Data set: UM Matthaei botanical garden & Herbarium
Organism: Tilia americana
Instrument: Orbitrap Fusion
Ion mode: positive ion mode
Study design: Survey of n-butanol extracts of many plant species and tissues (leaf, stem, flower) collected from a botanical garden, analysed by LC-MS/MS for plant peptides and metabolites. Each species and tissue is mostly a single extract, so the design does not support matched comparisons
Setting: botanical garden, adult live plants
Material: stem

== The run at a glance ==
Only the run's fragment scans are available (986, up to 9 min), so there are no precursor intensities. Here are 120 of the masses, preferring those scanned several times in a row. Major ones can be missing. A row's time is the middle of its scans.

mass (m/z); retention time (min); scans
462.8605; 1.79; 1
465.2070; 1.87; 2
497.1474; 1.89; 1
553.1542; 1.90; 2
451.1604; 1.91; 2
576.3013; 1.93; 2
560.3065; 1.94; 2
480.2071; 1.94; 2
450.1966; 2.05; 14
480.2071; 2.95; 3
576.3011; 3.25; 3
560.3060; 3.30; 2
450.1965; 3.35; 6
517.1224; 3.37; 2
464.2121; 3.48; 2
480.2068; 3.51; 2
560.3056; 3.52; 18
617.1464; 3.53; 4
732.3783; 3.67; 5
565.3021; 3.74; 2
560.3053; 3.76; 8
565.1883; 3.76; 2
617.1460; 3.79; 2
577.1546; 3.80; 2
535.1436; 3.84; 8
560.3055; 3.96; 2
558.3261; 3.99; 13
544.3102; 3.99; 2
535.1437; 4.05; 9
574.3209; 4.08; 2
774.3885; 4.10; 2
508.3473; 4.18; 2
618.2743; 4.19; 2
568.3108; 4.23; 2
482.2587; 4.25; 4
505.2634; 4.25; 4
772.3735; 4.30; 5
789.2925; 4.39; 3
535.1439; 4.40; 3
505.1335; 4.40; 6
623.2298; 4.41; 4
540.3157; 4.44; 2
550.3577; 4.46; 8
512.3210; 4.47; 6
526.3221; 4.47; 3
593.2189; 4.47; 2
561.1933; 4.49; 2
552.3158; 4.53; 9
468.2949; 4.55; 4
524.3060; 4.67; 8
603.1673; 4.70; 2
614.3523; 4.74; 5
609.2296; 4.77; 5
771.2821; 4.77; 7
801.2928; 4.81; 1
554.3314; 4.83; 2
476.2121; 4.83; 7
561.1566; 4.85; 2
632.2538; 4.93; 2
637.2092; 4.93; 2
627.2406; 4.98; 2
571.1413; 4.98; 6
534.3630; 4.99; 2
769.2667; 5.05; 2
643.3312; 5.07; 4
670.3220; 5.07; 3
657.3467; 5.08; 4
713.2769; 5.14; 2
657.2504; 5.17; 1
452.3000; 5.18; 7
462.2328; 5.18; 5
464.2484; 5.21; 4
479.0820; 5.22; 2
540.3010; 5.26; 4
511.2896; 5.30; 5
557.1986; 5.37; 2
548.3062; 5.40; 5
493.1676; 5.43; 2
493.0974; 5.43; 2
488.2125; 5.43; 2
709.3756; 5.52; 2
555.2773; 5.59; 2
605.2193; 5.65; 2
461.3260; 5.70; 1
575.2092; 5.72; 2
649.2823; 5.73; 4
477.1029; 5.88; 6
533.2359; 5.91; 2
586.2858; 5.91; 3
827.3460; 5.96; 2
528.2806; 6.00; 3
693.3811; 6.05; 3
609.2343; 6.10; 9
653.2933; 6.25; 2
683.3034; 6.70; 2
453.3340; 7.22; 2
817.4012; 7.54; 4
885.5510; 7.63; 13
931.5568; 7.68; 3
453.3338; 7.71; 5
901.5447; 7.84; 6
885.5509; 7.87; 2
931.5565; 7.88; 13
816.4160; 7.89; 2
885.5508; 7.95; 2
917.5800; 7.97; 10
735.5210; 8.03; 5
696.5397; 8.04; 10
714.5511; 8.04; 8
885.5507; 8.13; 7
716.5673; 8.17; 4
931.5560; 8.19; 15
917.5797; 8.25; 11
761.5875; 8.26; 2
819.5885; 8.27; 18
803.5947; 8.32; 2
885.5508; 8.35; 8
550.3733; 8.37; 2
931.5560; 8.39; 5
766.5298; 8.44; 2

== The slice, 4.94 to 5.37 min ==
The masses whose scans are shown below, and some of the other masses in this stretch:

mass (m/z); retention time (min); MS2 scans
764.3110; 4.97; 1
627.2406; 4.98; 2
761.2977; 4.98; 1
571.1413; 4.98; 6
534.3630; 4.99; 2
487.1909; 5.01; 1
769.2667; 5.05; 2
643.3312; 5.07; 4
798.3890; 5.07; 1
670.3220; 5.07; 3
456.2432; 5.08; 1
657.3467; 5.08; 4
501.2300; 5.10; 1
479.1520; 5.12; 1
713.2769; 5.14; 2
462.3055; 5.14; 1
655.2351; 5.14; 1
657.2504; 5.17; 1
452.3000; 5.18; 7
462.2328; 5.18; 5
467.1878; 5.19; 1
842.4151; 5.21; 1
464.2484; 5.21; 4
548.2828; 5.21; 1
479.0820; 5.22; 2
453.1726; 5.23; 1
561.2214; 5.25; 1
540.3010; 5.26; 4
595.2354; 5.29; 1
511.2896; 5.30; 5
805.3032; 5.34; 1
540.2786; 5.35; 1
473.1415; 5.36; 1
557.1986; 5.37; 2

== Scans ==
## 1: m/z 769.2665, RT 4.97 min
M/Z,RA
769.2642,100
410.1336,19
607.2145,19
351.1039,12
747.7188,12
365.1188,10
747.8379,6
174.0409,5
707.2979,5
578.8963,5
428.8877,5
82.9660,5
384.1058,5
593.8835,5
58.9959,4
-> [M+Na]+ of C37H46O16; a weak lead is COc1cc(C2OC(c3cc(OC)c(OC(CO)C(O)c4ccc(OC5OC(CO)C(O)C(O)C5O)c(OC)c4)c(OC)c3)C3COCC23)ccc1O or something close to it. A better scan would help confirm this.
Annotated peaks:
  m/z 769.2642 C37H46NaO16+ (precursor)
  m/z 607.2145 C31H36NaO11+ loss of C6H10O5
  m/z 384.1058 C17H20O10+•
  m/z 351.1039 C15H20NaO8+

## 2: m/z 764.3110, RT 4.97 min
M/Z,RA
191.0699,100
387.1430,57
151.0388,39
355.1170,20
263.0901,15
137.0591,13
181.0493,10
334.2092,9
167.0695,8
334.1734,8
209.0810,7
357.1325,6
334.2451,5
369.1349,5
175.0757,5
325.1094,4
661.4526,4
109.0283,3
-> Elutes with scan 1, and the two masses fit one molecule, C37H46O16, as [M+Na]+ there and [M+NH4]+ here. [M+NH4]+ of C37H46O16; a weak lead is COc1cc(C2OC(c3cc(OC)c(OC(CO)C(O)c4ccc(OC5OC(CO)C(O)C(O)C5O)c(OC)c4)c(OC)c3)C3COCC23)ccc1O or something close to it.
Annotated peaks:
  m/z 387.1430 C21H23O7+
  m/z 357.1325 C20H21O6+
  m/z 355.1170 C20H19O6+
  m/z 263.0901 C14H15O5+
  m/z 209.0810 C11H13O4+
  m/z 191.0699 C11H11O3+
  m/z 181.0493 C9H9O4+
  m/z 175.0757 C11H11O2+
  m/z 167.0695 C9H11O3+
  m/z 151.0388 C8H7O3+
  m/z 137.0591 C8H9O2+

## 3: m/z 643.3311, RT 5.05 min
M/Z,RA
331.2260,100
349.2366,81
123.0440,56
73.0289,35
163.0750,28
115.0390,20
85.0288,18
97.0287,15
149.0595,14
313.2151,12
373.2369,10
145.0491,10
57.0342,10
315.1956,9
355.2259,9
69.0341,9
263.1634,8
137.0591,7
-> Ion C32H51O13+, likely [M+H]+ of C32H50O13; structure open.
Annotated peaks:
  m/z 373.2369 C23H33O4+
  m/z 355.2259 C23H31O3+
  m/z 349.2366 C21H33O4+
  m/z 331.2260 C21H31O3+
  m/z 315.1956 C20H27O3+
  m/z 313.2151 C21H29O2+
  m/z 263.1634 C16H23O3+
  m/z 163.0750 C10H11O2+
  m/z 149.0595 C9H9O2+
  m/z 145.0491 C6H9O4+
  m/z 137.0591 C8H9O2+
  m/z 123.0440 C7H7O2+
  m/z 115.0390 C5H7O3+
  m/z 97.0287 C5H5O2+
  m/z 85.0288 C4H5O2+
  m/z 73.0289 C3H5O2+
  m/z 69.0341 C4H5O+
  m/z 57.0342 C3H5O+

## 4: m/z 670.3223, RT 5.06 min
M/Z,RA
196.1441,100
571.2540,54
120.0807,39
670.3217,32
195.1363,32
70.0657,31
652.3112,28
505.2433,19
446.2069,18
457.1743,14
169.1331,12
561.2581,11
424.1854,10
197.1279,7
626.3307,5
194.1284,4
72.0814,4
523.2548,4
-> Ion C37H44N5O7+, likely [M+H]+ of C37H43N5O7; structure open. Class: Carboxylic acids and derivatives.
Annotated peaks:
  m/z 670.3217 C37H44N5O7+ (precursor)
  m/z 652.3112 C37H42N5O6+ loss of H2O
  m/z 626.3307 C36H44N5O5+ loss of CO2
  m/z 571.2540 C32H35N4O6+ loss of C5H9NO
  m/z 561.2581 C32H37N2O7+ loss of C5H7N3
  m/z 505.2433 C28H33N4O5+ loss of C9H11NO2
  m/z 457.1743 C27H25N2O5+
  m/z 446.2069 C26H28N3O4+
  m/z 424.1854 C23H26N3O5+
  m/z 197.1279 C10H17N2O2+
  m/z 196.1441 C10H18N3O+
  m/z 195.1363 C10H17N3O+•
  m/z 169.1331 C9H17N2O+
  m/z 120.0807 C8H10N+
  m/z 70.0657 C4H8N+

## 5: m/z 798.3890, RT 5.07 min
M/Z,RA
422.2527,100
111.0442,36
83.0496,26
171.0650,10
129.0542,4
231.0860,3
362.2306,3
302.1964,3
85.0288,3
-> The ion is C39H60NO16+.
Annotated peaks:
  m/z 422.2527 C23H36NO6+
  m/z 171.0650 C8H11O4+
  m/z 111.0442 C6H7O2+
  m/z 83.0496 C5H7O+

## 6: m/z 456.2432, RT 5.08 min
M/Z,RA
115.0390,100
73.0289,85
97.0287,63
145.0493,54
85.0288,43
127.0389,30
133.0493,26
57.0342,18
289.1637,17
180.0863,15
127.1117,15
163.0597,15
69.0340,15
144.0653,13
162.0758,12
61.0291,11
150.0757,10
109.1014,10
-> Level 3: related to the [M+NH4]+ ion of 3-Hexenylvicianoside, CCC=CCCOC1OC(COC2OCC(O)C(O)C2O)C(O)C(O)C1O, with +C2H4O (+44.0262 Da). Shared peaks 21, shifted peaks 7. Formula C19H34O11, [M+NH4]+. The formula is firmer than the structure.
Annotated peaks:
  m/z 289.1637 C14H25O6+ loss of C5H13NO5
  m/z 163.0597 C6H11O5+
  m/z 150.0757 C5H12NO4+
  m/z 145.0493 C6H9O4+
  m/z 133.0493 C5H9O4+
  m/z 127.1117 C8H15O+
  m/z 127.0389 C6H7O3+
  m/z 115.0390 C5H7O3+
  m/z 97.0287 C5H5O2+
  m/z 85.0288 C4H5O2+
  m/z 73.0289 C3H5O2+
  m/z 69.0340 C4H5O+
  m/z 61.0291 C2H5O2+
  m/z 57.0342 C3H5O+

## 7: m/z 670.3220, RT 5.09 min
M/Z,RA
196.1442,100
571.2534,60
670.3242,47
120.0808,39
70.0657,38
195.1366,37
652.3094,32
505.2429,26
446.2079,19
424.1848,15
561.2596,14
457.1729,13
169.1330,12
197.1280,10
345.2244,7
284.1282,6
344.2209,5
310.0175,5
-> Ion C37H44N5O7+, likely [M+H]+ of C37H43N5O7; structure open.
Annotated peaks:
  m/z 670.3242 C37H44N5O7+ (precursor)
  m/z 652.3094 C37H42N5O6+ loss of H2O
  m/z 571.2534 C32H35N4O6+ loss of C5H9NO
  m/z 561.2596 C32H37N2O7+ loss of C5H7N3
  m/z 505.2429 C28H33N4O5+ loss of C9H11NO2
  m/z 457.1729 C22H25N4O7+
  m/z 446.2079 C26H28N3O4+
  m/z 424.1848 C23H26N3O5+
  m/z 344.2209 C21H30NO3+
  m/z 284.1282 C17H18NO3+
  m/z 197.1280 C10H17N2O2+
  m/z 196.1442 C10H18N3O+
  m/z 195.1366 C10H17N3O+•
  m/z 169.1330 C9H17N2O+
  m/z 120.0808 C8H10N+
  m/z 70.0657 C4H8N+

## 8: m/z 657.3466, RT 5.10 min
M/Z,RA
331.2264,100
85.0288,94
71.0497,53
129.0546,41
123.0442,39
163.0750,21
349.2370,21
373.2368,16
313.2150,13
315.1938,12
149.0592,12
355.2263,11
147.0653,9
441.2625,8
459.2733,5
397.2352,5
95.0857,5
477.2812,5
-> Ion C33H53O13+, likely [M+H]+ of C33H52O13; structure open.
Annotated peaks:
  m/z 459.2733 C27H39O6+ loss of C6H14O7
  m/z 373.2368 C23H33O4+
  m/z 355.2263 C23H31O3+
  m/z 349.2370 C21H33O4+
  m/z 331.2264 C21H31O3+
  m/z 315.1938 C20H27O3+
  m/z 313.2150 C21H29O2+
  m/z 163.0750 C10H11O2+
  m/z 149.0592 C9H9O2+
  m/z 147.0653 C6H11O4+
  m/z 129.0546 C6H9O3+
  m/z 123.0442 C7H7O2+
  m/z 95.0857 C7H11+
  m/z 85.0288 C4H5O2+
  m/z 71.0497 C4H7O+

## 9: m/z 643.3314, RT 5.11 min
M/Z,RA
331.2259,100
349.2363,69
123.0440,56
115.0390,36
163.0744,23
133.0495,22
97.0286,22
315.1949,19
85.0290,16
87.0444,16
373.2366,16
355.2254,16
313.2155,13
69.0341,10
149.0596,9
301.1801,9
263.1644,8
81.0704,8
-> Ion C32H51O13+, likely [M+H]+ of C32H50O13; structure open.
Annotated peaks:
  m/z 373.2366 C23H33O4+
  m/z 355.2254 C23H31O3+
  m/z 349.2363 C21H33O4+
  m/z 331.2259 C21H31O3+
  m/z 315.1949 C20H27O3+
  m/z 313.2155 C21H29O2+
  m/z 301.1801 C19H25O3+
  m/z 263.1644 C16H23O3+
  m/z 163.0744 C10H11O2+
  m/z 149.0596 C9H9O2+
  m/z 133.0495 C5H9O4+
  m/z 123.0440 C7H7O2+
  m/z 115.0390 C5H7O3+
  m/z 97.0286 C5H5O2+
  m/z 87.0444 C4H7O2+
  m/z 85.0290 C4H5O2+
  m/z 81.0704 C6H9+
  m/z 69.0341 C4H5O+

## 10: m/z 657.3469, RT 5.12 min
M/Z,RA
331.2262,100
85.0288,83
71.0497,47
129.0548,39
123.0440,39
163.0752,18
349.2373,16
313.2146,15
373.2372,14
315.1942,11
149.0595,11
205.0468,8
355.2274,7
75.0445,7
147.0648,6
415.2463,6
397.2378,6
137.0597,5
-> Ion C33H53O13+, likely [M+H]+ of C33H52O13; structure open.
Annotated peaks:
  m/z 415.2463 C25H35O5+
  m/z 373.2372 C23H33O4+
  m/z 355.2274 C23H31O3+
  m/z 349.2373 C21H33O4+
  m/z 331.2262 C21H31O3+
  m/z 315.1942 C20H27O3+
  m/z 313.2146 C21H29O2+
  m/z 163.0752 C10H11O2+
  m/z 149.0595 C9H9O2+
  m/z 147.0648 C6H11O4+
  m/z 137.0597 C8H9O2+
  m/z 129.0548 C6H9O3+
  m/z 123.0440 C7H7O2+
  m/z 85.0288 C4H5O2+
  m/z 75.0445 C3H7O2+
  m/z 71.0497 C4H7O+

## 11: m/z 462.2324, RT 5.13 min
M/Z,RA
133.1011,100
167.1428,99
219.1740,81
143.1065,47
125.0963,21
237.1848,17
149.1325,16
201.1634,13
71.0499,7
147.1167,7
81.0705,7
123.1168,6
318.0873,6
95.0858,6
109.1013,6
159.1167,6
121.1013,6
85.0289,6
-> Ion C21H36NO10+, likely [M+NH4]+ of C21H32O10; structure open.
Possible structures for C21H32O10 [M+NH4]+ (probability):
  CC(C)c1ccc(COC2OC(COC3OCC(O)(CO)C3O)C(O)C(O)C2O)cc1 (in silico) 0.13
  CC(C)c1ccc(COC2OC(COC3OCC(O)C(O)C3O)C(O)C(O)C2O)cc1 0.09
  something else 0.78
Annotated peaks:
  m/z 237.1848 C15H25O2+
  m/z 219.1740 C15H23O+
  m/z 201.1634 C15H21+
  m/z 167.1428 C11H19O+
  m/z 159.1167 C12H15+
  m/z 149.1325 C11H17+
  m/z 147.1167 C11H15+
  m/z 143.1065 C8H15O2+
  m/z 133.1011 C10H13+
  m/z 125.0963 C8H13O+
  m/z 123.1168 C9H15+
  m/z 121.1013 C9H13+
  m/z 109.1013 C8H13+
  m/z 95.0858 C7H11+
  m/z 85.0289 C4H5O2+
  m/z 81.0705 C6H9+
  m/z 71.0499 C4H7O+

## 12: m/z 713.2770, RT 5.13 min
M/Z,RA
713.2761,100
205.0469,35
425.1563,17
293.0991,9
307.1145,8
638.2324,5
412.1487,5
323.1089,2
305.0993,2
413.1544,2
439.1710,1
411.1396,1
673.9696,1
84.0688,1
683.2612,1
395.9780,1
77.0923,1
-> Ion C35H46NaO14+, likely [M+Na]+ of C35H46O14; structure open.
Annotated peaks:
  m/z 713.2761 C35H46NaO14+ (precursor)
  m/z 425.1563 C22H26NaO7+
  m/z 412.1487 C21H25NaO7+•
  m/z 323.1089 C14H20NaO7+
  m/z 307.1145 C14H20NaO6+
  m/z 305.0993 C14H18NaO6+
  m/z 293.0991 C13H18NaO6+
  m/z 205.0469 C9H10NaO4+

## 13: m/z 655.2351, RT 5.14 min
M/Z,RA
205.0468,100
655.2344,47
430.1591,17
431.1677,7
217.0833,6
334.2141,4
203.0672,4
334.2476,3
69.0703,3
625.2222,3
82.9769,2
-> Tentative composition C32H40NaO13+.
Annotated peaks:
  m/z 655.2344 C32H40NaO13+ (precursor)
  m/z 430.1591 C21H27NaO8+•
  m/z 217.0833 C11H14NaO3+
  m/z 205.0468 C9H10NaO4+

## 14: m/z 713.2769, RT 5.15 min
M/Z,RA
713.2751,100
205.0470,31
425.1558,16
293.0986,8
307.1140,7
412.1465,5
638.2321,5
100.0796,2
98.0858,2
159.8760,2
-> Ion C35H46NaO14+, likely [M+Na]+ of C35H46O14; structure open.
Annotated peaks:
  m/z 713.2751 C35H46NaO14+ (precursor)
  m/z 425.1558 C22H26NaO7+
  m/z 307.1140 C14H20NaO6+
  m/z 293.0986 C13H18NaO6+
  m/z 205.0470 C9H10NaO4+

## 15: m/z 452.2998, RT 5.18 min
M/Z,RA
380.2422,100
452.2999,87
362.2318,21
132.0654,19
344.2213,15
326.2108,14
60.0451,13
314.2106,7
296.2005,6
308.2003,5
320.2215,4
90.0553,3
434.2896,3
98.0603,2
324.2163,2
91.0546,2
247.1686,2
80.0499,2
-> Fragments with one fitting formula: 132.0654 C5H10NO3+, 60.0451 C2H6NO+. Formula: undetermined. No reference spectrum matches.

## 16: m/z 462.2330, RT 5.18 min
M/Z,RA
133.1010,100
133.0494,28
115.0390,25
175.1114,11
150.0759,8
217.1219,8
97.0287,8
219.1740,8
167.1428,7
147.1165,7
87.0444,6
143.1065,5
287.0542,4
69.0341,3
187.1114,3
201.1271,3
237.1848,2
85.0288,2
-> Ion C21H36NO10+, likely [M+NH4]+ of C21H32O10; structure open.
Possible structures for C21H32O10 [M+NH4]+ (probability):
  CC(C)c1ccc(COC2OC(COC3OCC(O)(CO)C3O)C(O)C(O)C2O)cc1 (in silico) 0.13
  CC(C)c1ccc(COC2OC(COC3OCC(O)C(O)C3O)C(O)C(O)C2O)cc1 0.09
  something else 0.78
Annotated peaks:
  m/z 219.1740 C15H23O+
  m/z 217.1219 C14H17O2+
  m/z 175.1114 C12H15O+
  m/z 167.1428 C11H19O+
  m/z 150.0759 C5H12NO4+
  m/z 147.1165 C11H15+
  m/z 143.1065 C8H15O2+
  m/z 133.1010 C10H13+
  m/z 133.0494 C5H9O4+
  m/z 115.0390 C5H7O3+
  m/z 97.0287 C5H5O2+
  m/z 87.0444 C4H7O2+

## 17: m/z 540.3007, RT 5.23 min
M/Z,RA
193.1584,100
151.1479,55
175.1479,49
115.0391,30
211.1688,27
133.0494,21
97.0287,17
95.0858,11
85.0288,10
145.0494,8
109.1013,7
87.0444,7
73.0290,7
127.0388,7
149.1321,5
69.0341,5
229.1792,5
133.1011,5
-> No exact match. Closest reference: a known compound, CC(C=CC1(O)C(C)CC(=O)CC1(C)C)OC1OC(COC2OCC(O)C(O)C2O)C(O)C(O)C1O ([M+NH4]+ 538.2858), shifted by +2.0157 (+H2). 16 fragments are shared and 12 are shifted. That gives C24H42O12 ([M+NH4]+). The scaffold is a hypothesis.
Annotated peaks:
  m/z 211.1688 C13H23O2+
  m/z 193.1584 C13H21O+
  m/z 175.1479 C13H19+
  m/z 151.1479 C11H19+
  m/z 149.1321 C11H17+
  m/z 133.1011 C10H13+
  m/z 133.0494 C5H9O4+
  m/z 115.0391 C5H7O3+
  m/z 109.1013 C8H13+
  m/z 97.0287 C5H5O2+
  m/z 95.0858 C7H11+
  m/z 87.0444 C4H7O2+
  m/z 85.0288 C4H5O2+
  m/z 69.0341 C4H5O+

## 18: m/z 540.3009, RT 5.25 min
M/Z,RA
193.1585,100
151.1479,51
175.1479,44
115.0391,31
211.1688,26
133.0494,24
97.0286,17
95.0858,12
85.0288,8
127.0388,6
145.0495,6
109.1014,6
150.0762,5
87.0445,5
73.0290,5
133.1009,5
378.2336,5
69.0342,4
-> Ion C24H46NO12+, likely [M+NH4]+ of C24H42O12; structure open.
Annotated peaks:
  m/z 211.1688 C13H23O2+
  m/z 193.1585 C13H21O+
  m/z 175.1479 C13H19+
  m/z 151.1479 C11H19+
  m/z 150.0762 C5H12NO4+
  m/z 145.0495 C6H9O4+
  m/z 133.1009 C10H13+
  m/z 133.0494 C5H9O4+
  m/z 127.0388 C6H7O3+
  m/z 115.0391 C5H7O3+
  m/z 109.1014 C8H13+
  m/z 97.0286 C5H5O2+
  m/z 95.0858 C7H11+
  m/z 87.0445 C4H7O2+
  m/z 85.0288 C4H5O2+
  m/z 73.0290 C3H5O2+
  m/z 69.0342 C4H5O+

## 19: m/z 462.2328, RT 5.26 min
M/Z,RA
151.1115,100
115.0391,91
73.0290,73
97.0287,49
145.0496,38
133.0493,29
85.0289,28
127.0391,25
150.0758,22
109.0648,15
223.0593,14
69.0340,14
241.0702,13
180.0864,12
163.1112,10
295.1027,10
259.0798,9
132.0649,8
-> The ion is C21H36NO10+.
Annotated peaks:
  m/z 295.1027 C11H19O9+ loss of C10H17NO
  m/z 259.0798 C11H15O7+
  m/z 241.0702 C11H13O6+
  m/z 223.0593 C11H11O5+
  m/z 180.0864 C6H14NO5+
  m/z 163.1112 C11H15O+
  m/z 151.1115 C10H15O+
  m/z 150.0758 C5H12NO4+
  m/z 145.0496 C6H9O4+
  m/z 133.0493 C5H9O4+
  m/z 127.0391 C6H7O3+
  m/z 115.0391 C5H7O3+
  m/z 109.0648 C7H9O+
  m/z 97.0287 C5H5O2+
  m/z 85.0289 C4H5O2+
  m/z 73.0290 C3H5O2+
  m/z 69.0340 C4H5O+

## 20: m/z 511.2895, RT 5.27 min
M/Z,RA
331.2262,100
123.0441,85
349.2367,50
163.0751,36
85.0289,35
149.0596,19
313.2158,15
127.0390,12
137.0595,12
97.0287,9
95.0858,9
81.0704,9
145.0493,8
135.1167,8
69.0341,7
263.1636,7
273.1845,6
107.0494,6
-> The ion is C27H43O9+.
Annotated peaks:
  m/z 349.2367 C21H33O4+ loss of C6H10O5
  m/z 331.2262 C21H31O3+ loss of C6H12O6
  m/z 313.2158 C21H29O2+ loss of C6H14O7
  m/z 273.1845 C18H25O2+
  m/z 263.1636 C16H23O3+
  m/z 163.0751 C10H11O2+
  m/z 149.0596 C9H9O2+
  m/z 145.0493 C6H9O4+
  m/z 137.0595 C8H9O2+
  m/z 135.1167 C10H15+
  m/z 127.0390 C6H7O3+
  m/z 123.0441 C7H7O2+
  m/z 107.0494 C7H7O+
  m/z 97.0287 C5H5O2+
  m/z 95.0858 C7H11+
  m/z 85.0289 C4H5O2+
  m/z 81.0704 C6H9+
  m/z 69.0341 C4H5O+

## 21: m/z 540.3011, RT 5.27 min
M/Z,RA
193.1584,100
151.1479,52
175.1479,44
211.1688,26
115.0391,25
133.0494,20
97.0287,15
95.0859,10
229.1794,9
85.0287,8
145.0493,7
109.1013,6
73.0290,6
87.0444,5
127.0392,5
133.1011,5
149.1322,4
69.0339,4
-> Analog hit: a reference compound | CC(C=CC1(O)C(C)CC(=O)CC1(C)C)OC1OC(COC2OCC(O)C(O)C2O)C(O)C(O)C1O | [M+NH4]+ | delta +2.0157 | +H2. (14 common, 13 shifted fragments) Formula C24H42O12, [M+NH4]+. Treat the relationship as a lead only.
Annotated peaks:
  m/z 211.1688 C13H23O2+
  m/z 193.1584 C13H21O+
  m/z 175.1479 C13H19+
  m/z 151.1479 C11H19+
  m/z 149.1322 C11H17+
  m/z 133.1011 C10H13+
  m/z 133.0494 C5H9O4+
  m/z 115.0391 C5H7O3+
  m/z 109.1013 C8H13+
  m/z 97.0287 C5H5O2+
  m/z 95.0859 C7H11+
  m/z 87.0444 C4H7O2+
  m/z 85.0287 C4H5O2+
  m/z 69.0339 C4H5O+

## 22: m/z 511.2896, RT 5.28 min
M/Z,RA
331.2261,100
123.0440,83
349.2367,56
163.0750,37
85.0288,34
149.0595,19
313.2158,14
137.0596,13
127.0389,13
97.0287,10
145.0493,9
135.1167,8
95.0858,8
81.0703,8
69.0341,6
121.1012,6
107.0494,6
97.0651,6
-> The ion is C27H43O9+.
Annotated peaks:
  m/z 349.2367 C21H33O4+ loss of C6H10O5
  m/z 331.2261 C21H31O3+ loss of C6H12O6
  m/z 313.2158 C21H29O2+ loss of C6H14O7
  m/z 163.0750 C10H11O2+
  m/z 149.0595 C9H9O2+
  m/z 145.0493 C6H9O4+
  m/z 137.0596 C8H9O2+
  m/z 135.1167 C10H15+
  m/z 127.0389 C6H7O3+
  m/z 123.0440 C7H7O2+
  m/z 121.1012 C9H13+
  m/z 107.0494 C7H7O+
  m/z 97.0651 C6H9O+
  m/z 97.0287 C5H5O2+
  m/z 95.0858 C7H11+
  m/z 85.0288 C4H5O2+
  m/z 81.0703 C6H9+
  m/z 69.0341 C4H5O+

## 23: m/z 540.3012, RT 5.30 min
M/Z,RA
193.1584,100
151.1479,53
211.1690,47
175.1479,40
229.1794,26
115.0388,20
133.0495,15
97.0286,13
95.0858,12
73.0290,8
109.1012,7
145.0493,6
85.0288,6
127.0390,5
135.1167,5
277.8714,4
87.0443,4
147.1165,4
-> Ion C24H46NO12+, likely [M+NH4]+ of C24H42O12; structure open.
Annotated peaks:
  m/z 229.1794 C13H25O3+
  m/z 211.1690 C13H23O2+
  m/z 193.1584 C13H21O+
  m/z 175.1479 C13H19+
  m/z 151.1479 C11H19+
  m/z 147.1165 C11H15+
  m/z 145.0493 C6H9O4+
  m/z 135.1167 C10H15+
  m/z 133.0495 C5H9O4+
  m/z 127.0390 C6H7O3+
  m/z 115.0388 C5H7O3+
  m/z 109.1012 C8H13+
  m/z 97.0286 C5H5O2+
  m/z 95.0858 C7H11+
  m/z 87.0443 C4H7O2+
  m/z 85.0288 C4H5O2+
  m/z 73.0290 C3H5O2+

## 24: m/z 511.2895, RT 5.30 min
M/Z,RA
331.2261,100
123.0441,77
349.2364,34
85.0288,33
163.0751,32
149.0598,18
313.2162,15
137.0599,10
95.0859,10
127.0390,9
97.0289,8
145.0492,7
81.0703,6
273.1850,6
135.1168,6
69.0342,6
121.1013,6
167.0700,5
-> The ion is C27H43O9+.
Annotated peaks:
  m/z 349.2364 C21H33O4+ loss of C6H10O5
  m/z 331.2261 C21H31O3+ loss of C6H12O6
  m/z 313.2162 C21H29O2+ loss of C6H14O7
  m/z 273.1850 C18H25O2+
  m/z 167.0700 C9H11O3+
  m/z 163.0751 C10H11O2+
  m/z 149.0598 C9H9O2+
  m/z 145.0492 C6H9O4+
  m/z 137.0599 C8H9O2+
  m/z 135.1168 C10H15+
  m/z 127.0390 C6H7O3+
  m/z 123.0441 C7H7O2+
  m/z 121.1013 C9H13+
  m/z 97.0289 C5H5O2+
  m/z 95.0859 C7H11+
  m/z 85.0288 C4H5O2+
  m/z 81.0703 C6H9+
  m/z 69.0342 C4H5O+

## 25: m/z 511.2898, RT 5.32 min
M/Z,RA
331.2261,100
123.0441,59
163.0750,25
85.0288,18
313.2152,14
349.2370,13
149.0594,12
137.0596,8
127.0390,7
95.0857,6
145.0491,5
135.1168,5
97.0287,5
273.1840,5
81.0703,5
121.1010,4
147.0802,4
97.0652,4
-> The ion is C27H43O9+.
Annotated peaks:
  m/z 349.2370 C21H33O4+ loss of C6H10O5
  m/z 331.2261 C21H31O3+ loss of C6H12O6
  m/z 313.2152 C21H29O2+ loss of C6H14O7
  m/z 273.1840 C18H25O2+
  m/z 163.0750 C10H11O2+
  m/z 149.0594 C9H9O2+
  m/z 147.0802 C10H11O+
  m/z 145.0491 C6H9O4+
  m/z 137.0596 C8H9O2+
  m/z 135.1168 C10H15+
  m/z 127.0390 C6H7O3+
  m/z 123.0441 C7H7O2+
  m/z 121.1010 C9H13+
  m/z 97.0287 C5H5O2+
  m/z 95.0857 C7H11+
  m/z 85.0288 C4H5O2+
  m/z 81.0703 C6H9+

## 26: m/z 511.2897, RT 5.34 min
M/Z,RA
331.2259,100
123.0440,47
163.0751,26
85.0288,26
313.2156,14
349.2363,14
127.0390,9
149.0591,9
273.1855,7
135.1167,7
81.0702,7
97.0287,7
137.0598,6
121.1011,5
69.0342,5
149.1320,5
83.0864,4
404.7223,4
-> The ion is C27H43O9+.
Annotated peaks:
  m/z 349.2363 C21H33O4+ loss of C6H10O5
  m/z 331.2259 C21H31O3+ loss of C6H12O6
  m/z 313.2156 C21H29O2+ loss of C6H14O7
  m/z 273.1855 C18H25O2+
  m/z 163.0751 C10H11O2+
  m/z 149.1320 C11H17+
  m/z 149.0591 C9H9O2+
  m/z 137.0598 C8H9O2+
  m/z 135.1167 C10H15+
  m/z 127.0390 C6H7O3+
  m/z 123.0440 C7H7O2+
  m/z 121.1011 C9H13+
  m/z 97.0287 C5H5O2+
  m/z 85.0288 C4H5O2+
  m/z 81.0702 C6H9+
  m/z 69.0342 C4H5O+

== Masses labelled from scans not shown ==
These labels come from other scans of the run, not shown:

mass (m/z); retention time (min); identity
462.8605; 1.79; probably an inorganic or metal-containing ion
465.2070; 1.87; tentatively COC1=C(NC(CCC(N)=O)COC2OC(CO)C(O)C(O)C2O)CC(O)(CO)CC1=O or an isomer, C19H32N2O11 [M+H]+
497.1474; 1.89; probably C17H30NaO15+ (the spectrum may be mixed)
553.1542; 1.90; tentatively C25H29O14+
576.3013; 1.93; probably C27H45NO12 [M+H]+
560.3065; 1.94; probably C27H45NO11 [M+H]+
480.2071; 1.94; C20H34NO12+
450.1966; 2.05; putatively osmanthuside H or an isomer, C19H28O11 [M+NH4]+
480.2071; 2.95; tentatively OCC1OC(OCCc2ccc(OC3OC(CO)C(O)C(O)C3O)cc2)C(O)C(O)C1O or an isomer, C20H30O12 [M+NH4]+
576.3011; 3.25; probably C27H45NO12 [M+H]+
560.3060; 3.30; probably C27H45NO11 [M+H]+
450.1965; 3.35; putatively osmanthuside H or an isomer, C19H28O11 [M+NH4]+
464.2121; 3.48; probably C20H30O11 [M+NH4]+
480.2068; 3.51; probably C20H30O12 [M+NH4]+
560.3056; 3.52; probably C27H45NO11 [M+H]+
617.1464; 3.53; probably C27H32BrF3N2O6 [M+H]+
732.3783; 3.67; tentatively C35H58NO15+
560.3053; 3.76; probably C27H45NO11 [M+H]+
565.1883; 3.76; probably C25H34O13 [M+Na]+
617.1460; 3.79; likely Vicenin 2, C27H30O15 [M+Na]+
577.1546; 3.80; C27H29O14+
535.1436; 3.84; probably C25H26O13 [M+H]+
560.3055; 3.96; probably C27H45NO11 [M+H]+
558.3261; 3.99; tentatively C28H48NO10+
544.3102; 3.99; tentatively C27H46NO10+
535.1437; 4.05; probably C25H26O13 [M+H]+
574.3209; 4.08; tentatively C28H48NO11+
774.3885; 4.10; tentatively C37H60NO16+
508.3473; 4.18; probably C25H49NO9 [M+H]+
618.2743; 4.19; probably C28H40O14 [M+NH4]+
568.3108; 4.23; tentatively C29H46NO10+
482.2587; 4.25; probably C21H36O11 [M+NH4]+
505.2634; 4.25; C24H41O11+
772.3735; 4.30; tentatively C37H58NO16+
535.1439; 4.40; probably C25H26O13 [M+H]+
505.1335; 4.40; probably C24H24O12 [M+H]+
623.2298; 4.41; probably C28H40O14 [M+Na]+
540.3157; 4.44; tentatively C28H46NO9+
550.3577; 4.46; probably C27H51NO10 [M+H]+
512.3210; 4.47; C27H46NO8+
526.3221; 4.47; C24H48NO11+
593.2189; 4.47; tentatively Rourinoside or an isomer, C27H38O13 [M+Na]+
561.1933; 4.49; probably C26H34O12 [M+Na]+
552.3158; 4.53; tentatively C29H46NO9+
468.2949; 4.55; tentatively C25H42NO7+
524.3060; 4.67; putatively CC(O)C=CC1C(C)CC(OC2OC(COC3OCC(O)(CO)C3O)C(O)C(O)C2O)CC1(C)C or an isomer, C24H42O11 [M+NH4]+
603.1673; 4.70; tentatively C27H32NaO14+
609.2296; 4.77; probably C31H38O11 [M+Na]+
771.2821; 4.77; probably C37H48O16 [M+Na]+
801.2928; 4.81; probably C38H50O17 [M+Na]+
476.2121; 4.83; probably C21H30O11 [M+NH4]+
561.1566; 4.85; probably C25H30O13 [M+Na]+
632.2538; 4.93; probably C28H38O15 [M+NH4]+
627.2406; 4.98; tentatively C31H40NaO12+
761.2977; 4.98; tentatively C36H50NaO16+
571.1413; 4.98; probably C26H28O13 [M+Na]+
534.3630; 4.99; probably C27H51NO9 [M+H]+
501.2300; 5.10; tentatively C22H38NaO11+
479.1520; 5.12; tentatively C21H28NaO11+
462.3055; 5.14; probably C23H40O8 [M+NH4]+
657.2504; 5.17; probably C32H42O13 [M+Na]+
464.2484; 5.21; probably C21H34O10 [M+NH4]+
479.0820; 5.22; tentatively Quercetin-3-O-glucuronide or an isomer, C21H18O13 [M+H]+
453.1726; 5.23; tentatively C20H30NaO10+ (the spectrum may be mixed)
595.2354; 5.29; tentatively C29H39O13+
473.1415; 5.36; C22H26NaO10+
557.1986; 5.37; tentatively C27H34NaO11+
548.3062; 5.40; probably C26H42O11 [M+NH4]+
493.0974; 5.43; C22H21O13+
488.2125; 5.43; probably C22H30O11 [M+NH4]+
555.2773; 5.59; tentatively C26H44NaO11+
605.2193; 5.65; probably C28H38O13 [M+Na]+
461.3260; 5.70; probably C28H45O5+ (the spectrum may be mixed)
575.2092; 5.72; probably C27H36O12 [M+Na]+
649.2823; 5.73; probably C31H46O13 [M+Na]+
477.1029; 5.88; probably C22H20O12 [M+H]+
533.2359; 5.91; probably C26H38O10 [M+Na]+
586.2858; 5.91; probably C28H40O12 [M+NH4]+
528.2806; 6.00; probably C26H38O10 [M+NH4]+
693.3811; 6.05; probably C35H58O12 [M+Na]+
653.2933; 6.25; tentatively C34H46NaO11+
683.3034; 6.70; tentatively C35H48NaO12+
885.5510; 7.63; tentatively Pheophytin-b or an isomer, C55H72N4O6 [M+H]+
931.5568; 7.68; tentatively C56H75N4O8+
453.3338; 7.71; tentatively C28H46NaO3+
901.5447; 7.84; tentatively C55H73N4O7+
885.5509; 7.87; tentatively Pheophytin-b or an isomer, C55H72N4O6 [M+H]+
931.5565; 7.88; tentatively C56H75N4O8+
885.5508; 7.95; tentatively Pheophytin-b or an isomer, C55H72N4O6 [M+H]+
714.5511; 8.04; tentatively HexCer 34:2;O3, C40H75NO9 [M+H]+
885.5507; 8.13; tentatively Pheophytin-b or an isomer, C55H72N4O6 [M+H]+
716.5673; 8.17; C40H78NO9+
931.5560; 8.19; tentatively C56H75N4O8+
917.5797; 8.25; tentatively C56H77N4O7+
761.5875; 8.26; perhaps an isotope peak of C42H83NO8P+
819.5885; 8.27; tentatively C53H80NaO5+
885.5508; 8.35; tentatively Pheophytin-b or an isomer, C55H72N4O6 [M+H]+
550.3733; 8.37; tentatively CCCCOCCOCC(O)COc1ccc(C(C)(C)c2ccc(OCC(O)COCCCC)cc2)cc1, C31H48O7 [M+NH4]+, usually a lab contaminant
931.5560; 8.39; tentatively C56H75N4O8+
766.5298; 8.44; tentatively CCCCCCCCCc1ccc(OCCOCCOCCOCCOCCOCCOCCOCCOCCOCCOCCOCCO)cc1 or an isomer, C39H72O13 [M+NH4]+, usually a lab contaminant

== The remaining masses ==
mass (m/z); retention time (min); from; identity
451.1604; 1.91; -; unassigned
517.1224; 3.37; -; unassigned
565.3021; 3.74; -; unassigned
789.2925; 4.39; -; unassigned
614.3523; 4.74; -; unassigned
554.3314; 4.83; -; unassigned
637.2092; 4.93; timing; probably [M+Na]+ of the molecule that gives 632.2538 (C28H38O15)
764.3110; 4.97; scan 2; tentatively COc1cc(C2OC(c3cc(OC)c(OC(CO)C(O)c4ccc(OC5OC(CO)C(O)C(O)C5O)c(OC)c4)c(OC)c3)C3COCC23)ccc1O or an isomer, C37H46O16 [M+NH4]+
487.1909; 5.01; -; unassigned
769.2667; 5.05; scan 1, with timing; probably [M+Na]+ of the molecule that gives 764.3110 (C37H46O16)
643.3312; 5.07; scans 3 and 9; probably C32H50O13 [M+H]+
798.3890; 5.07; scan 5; C39H60NO16+
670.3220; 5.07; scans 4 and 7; probably C37H43N5O7 [M+H]+
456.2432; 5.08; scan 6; probably C19H34O11 [M+NH4]+
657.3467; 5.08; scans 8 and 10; probably C33H52O13 [M+H]+
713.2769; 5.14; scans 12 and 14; probably C35H46O14 [M+Na]+
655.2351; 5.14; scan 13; tentatively C32H40NaO13+
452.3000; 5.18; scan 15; unassigned
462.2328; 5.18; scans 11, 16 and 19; probably C21H32O10 [M+NH4]+
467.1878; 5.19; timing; probably [M+Na]+ of the molecule that gives 462.2328 (C21H32O10)
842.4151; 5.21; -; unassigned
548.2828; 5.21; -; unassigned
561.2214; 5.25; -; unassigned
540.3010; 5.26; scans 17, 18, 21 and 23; probably C24H42O12 [M+NH4]+
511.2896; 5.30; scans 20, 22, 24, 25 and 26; C27H43O9+
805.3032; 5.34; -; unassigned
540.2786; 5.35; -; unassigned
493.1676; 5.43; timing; probably [M+Na]+ of the molecule that gives 488.2125 (C22H30O11)
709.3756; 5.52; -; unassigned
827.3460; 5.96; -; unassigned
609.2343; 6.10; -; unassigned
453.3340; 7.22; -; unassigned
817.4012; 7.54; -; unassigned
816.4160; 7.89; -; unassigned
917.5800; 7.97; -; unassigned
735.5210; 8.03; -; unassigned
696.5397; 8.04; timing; probably [M+H-H2O]+ of the molecule that gives 714.5511 (tentatively HexCer 34:2;O3)
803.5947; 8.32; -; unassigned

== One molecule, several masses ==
- At 4.93 min, 2 masses probably come from one molecule, C28H38O15: 632.2538 [M+NH4]+ and 637.2092 [M+Na]+.
- At 4.97 min, 2 masses probably come from one molecule, tentatively COc1cc(C2OC(c3cc(OC)c(OC(CO)C(O)c4ccc(OC5OC(CO)C(O)C(O)C5O)c(OC)c4)c(OC)c3)C3COCC23)ccc1O or an isomer (C37H46O16): 764.3110 [M+NH4]+ and 769.2667 [M+Na]+.
- At 5.18 min, 2 masses probably come from one molecule, C21H32O10: 462.2328 [M+NH4]+ and 467.1878 [M+Na]+.
- At 5.43 min, 2 masses probably come from one molecule, C22H30O11: 488.2125 [M+NH4]+ and 493.1676 [M+Na]+.
- At 8.04 min, 2 masses probably come from one molecule, tentatively HexCer 34:2;O3 (C40H75NO9): 714.5511 [M+H]+ and 696.5397 [M+H-H2O]+.